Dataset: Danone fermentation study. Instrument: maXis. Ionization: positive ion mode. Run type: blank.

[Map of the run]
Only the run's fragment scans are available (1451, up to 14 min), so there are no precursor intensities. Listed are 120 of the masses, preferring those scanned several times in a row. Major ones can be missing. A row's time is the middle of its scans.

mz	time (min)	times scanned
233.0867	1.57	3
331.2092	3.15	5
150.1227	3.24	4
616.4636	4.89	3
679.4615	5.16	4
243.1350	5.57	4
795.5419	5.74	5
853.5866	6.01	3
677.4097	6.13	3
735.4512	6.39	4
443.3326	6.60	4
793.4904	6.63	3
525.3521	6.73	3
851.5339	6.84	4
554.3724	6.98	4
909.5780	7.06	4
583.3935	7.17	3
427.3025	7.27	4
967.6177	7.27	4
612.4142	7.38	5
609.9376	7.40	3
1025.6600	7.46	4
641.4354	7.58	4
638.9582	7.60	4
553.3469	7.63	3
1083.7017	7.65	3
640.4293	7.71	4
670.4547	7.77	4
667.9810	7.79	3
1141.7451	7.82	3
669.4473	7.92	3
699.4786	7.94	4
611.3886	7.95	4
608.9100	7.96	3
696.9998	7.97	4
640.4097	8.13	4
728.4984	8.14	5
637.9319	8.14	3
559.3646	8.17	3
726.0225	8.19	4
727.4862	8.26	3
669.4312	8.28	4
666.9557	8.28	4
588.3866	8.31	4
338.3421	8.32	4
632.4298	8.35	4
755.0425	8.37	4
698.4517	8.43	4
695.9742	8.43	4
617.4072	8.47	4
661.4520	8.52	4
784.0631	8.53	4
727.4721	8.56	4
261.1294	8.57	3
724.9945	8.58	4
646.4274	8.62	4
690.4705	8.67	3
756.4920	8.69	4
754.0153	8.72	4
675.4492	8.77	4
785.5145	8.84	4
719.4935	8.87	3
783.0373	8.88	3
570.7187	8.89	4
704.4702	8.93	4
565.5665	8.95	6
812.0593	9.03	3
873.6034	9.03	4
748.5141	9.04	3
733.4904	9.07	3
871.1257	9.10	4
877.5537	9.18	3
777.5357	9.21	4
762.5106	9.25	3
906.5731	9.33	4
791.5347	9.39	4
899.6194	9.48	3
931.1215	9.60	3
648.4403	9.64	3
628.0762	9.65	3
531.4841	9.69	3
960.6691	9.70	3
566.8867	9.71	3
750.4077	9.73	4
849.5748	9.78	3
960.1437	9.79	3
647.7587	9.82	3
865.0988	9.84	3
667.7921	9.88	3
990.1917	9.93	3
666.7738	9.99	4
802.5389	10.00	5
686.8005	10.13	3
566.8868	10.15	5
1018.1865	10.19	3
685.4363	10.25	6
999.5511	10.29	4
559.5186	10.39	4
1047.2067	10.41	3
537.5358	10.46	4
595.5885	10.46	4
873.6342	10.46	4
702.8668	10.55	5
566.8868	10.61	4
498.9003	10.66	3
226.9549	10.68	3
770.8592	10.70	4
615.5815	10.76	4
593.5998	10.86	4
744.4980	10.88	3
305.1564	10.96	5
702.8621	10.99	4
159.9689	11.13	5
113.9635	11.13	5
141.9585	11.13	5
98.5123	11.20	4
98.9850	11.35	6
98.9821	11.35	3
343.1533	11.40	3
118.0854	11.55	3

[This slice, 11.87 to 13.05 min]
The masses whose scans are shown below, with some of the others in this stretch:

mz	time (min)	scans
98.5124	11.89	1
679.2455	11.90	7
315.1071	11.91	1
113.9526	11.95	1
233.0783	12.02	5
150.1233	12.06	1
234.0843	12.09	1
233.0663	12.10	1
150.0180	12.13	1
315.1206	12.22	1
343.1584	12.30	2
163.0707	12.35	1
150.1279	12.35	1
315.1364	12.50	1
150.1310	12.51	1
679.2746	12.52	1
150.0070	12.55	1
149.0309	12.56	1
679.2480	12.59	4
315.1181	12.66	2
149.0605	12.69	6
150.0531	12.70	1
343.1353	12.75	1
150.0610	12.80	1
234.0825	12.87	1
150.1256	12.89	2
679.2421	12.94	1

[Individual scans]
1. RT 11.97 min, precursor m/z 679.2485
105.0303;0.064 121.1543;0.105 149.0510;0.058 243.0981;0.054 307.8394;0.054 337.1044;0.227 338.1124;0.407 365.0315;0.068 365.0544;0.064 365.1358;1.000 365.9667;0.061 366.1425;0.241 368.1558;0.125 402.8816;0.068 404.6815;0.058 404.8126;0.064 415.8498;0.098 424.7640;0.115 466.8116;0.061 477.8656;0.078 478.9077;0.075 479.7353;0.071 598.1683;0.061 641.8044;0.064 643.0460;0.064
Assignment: Best ion formula, uncertain: C35H35N8O5S+. This scan alone may not settle the call.
Fragment ions:
- 338.1124 C18H16N3O4+
Chance of each structure for C35H34N8O5S [M+H]+:
- [C-]#[N+]C(=Cc1cc2c(s1)-c1ccc(N(C)CCOC(=O)NCc3ccc(COc4nc(N)nc5nc[nH]c45)cc3)cc1C2(C)C)C(=O)OC (13%)
- COC(=O)C(C#N)=Cc1cc2c(s1)-c1ccc(N(C)CCOC(=O)NCc3ccc(COc4nc(N)nc5nc[nH]c45)cc3)cc1C2(C)C (6%)
- something else (81%)

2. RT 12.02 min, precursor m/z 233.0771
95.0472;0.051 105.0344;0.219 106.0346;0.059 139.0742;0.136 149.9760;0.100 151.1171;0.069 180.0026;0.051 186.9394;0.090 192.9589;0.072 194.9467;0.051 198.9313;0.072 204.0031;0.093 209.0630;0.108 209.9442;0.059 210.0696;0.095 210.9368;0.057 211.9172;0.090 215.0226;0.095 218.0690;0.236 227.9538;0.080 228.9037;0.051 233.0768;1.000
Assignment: Best ion formula, uncertain: C11H14NaO4+. This scan alone may not settle the call.

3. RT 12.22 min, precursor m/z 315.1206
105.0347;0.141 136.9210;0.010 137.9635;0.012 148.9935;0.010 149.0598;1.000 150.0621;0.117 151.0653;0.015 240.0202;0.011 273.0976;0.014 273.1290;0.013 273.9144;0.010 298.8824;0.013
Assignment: Likely Diethylene glycol dibenzoate, O=C(OCCOCCOC(=O)c1ccccc1)c1ccccc1 (C18H18O5, [M+H]+). This scan alone may not settle the call.
Fragment ions:
- 149.0598 C9H9O2+ (loss of C9H10O3)
Chance of each structure for C18H18O5 [M+H]+:
- Diethylene glycol dibenzoate, O=C(OCCOCCOC(=O)c1ccccc1)c1ccccc1 (81%)
- something else (19%)

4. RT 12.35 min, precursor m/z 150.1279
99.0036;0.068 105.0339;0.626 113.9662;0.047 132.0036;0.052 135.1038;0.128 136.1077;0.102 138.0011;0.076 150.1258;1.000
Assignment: Best ion formula, uncertain: C10H16N+.

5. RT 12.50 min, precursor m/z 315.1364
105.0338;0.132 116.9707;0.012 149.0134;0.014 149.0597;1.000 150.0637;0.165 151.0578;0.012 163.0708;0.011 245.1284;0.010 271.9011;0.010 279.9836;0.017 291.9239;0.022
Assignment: Formula candidates: C14H23N2O4S+ 0.14. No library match.

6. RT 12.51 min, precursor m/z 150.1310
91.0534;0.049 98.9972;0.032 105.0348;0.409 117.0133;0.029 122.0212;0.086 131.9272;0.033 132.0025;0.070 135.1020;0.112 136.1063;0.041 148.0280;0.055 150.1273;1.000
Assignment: No formula scored well. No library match.

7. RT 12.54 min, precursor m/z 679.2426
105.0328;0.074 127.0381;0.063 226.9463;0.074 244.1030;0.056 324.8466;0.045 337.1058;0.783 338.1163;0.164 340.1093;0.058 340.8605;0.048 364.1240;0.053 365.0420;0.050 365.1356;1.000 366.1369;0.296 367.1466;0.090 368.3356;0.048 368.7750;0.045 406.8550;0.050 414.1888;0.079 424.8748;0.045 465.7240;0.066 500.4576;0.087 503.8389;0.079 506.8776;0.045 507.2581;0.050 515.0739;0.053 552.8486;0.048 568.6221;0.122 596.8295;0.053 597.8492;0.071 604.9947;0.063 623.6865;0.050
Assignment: Best ion formula, uncertain: C35H35N8O5S+. This scan alone may not settle the call.
Fragment ions:
- 105.0328 C7H5O+
- 127.0381 C6H7O3+
- 244.1030 C8H14N5O4+
Chance of each structure for C35H34N8O5S [M+H]+:
- [C-]#[N+]C(=Cc1cc2c(s1)-c1ccc(N(C)CCOC(=O)NCc3ccc(COc4nc(N)nc5nc[nH]c45)cc3)cc1C2(C)C)C(=O)OC (19%)
- COC(=O)C(C#N)=Cc1cc2c(s1)-c1ccc(N(C)CCOC(=O)NCc3ccc(COc4nc(N)nc5nc[nH]c45)cc3)cc1C2(C)C (8%)
- something else (73%)

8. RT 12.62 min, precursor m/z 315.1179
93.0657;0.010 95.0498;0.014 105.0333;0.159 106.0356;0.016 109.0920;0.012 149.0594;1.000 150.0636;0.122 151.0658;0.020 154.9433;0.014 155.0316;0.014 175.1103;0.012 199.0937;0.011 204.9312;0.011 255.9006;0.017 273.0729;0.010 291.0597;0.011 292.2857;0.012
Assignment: Formula candidates: C13H19N2O7+ 0.31. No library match.

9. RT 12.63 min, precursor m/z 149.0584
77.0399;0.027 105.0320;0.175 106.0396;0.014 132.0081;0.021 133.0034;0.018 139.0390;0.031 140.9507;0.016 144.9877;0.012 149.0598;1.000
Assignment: Small ions: 106.0396 C5H4N3+. No formula scored well. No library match.

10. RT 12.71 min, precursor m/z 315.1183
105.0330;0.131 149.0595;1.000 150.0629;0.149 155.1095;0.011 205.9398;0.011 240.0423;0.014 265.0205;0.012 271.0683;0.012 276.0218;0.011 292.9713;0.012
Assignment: Formula candidates: C13H19N2O7+ 0.36. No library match.

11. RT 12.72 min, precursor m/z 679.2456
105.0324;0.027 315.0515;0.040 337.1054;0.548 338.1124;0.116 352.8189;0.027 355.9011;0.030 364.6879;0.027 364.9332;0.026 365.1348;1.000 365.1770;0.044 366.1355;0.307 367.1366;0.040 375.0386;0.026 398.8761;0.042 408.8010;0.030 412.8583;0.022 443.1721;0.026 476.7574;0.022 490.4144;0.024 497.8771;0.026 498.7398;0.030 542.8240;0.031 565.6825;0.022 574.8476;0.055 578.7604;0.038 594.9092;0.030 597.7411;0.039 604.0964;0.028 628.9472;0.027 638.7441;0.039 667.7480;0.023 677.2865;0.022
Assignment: Ion C35H35N8O5S+, likely [M+H]+ of C35H34N8O5S; structure open. This scan alone may not settle the call.
Chance of each structure for C35H34N8O5S [M+H]+:
- [C-]#[N+]C(=Cc1cc2c(s1)-c1ccc(N(C)CCOC(=O)NCc3ccc(COc4nc(N)nc5nc[nH]c45)cc3)cc1C2(C)C)C(=O)OC (24%)
- COC(=O)C(C#N)=Cc1cc2c(s1)-c1ccc(N(C)CCOC(=O)NCc3ccc(COc4nc(N)nc5nc[nH]c45)cc3)cc1C2(C)C (12%)
- something else (64%)

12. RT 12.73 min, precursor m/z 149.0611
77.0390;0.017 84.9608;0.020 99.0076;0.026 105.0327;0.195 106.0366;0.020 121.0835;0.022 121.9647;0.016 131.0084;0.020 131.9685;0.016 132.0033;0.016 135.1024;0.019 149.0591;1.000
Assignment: Small ions: 77.0390 C6H5+. No formula scored well. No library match.

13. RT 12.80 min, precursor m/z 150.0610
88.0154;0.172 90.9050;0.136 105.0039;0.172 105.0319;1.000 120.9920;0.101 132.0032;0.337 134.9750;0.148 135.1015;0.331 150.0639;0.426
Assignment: Precursor loses C2H7N to 105.0039. No formula scored well. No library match.

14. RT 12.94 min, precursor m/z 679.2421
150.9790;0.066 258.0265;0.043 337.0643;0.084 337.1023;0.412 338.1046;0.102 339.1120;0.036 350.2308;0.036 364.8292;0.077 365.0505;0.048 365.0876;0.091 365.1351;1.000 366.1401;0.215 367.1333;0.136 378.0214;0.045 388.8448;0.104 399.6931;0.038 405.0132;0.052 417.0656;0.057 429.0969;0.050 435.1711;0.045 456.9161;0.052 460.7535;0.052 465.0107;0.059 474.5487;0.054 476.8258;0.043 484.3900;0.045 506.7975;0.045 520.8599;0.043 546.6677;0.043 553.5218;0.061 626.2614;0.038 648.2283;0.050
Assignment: Ion C35H35N8O5S+, likely [M+H]+ of C35H34N8O5S; structure open. This scan alone may not settle the call.
Chance of each structure for C35H34N8O5S [M+H]+:
- [C-]#[N+]C(=Cc1cc2c(s1)-c1ccc(N(C)CCOC(=O)NCc3ccc(COc4nc(N)nc5nc[nH]c45)cc3)cc1C2(C)C)C(=O)OC (22%)
- COC(=O)C(C#N)=Cc1cc2c(s1)-c1ccc(N(C)CCOC(=O)NCc3ccc(COc4nc(N)nc5nc[nH]c45)cc3)cc1C2(C)C (11%)
- something else (67%)

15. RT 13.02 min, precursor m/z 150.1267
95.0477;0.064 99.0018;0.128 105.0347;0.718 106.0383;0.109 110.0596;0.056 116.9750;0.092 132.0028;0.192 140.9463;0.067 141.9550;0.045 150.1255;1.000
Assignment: Best ion formula, uncertain: C10H16N+.

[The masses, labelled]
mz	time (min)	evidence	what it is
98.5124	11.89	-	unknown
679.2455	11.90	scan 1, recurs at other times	tentatively C35H35N8O5S+ (perhaps background, or a peak's tail)
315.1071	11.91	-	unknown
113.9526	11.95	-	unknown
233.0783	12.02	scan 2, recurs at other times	tentatively C11H14NaO4+ (perhaps background, or a peak's tail)
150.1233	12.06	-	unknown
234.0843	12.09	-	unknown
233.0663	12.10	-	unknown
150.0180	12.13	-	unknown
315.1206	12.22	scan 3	likely Diethylene glycol dibenzoate, C18H18O5 [M+H]+, usually a lab contaminant
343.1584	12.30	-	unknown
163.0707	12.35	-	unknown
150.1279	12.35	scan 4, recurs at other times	tentatively C10H16N+ (perhaps background, or a peak's tail)
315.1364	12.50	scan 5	unknown
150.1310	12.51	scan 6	unknown
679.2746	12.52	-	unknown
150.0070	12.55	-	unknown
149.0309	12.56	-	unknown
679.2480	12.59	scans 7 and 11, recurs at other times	probably C35H34N8O5S [M+H]+ (perhaps background, or a peak's tail)
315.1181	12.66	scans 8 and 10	unknown
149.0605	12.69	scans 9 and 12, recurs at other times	unknown (perhaps background, or a peak's tail)
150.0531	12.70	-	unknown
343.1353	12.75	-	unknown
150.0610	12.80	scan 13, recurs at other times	unknown (perhaps background, or a peak's tail)
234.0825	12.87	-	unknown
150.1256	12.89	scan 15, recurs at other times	tentatively C10H16N+ (perhaps background, or a peak's tail)
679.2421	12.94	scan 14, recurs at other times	probably C35H34N8O5S [M+H]+ (perhaps background, or a peak's tail)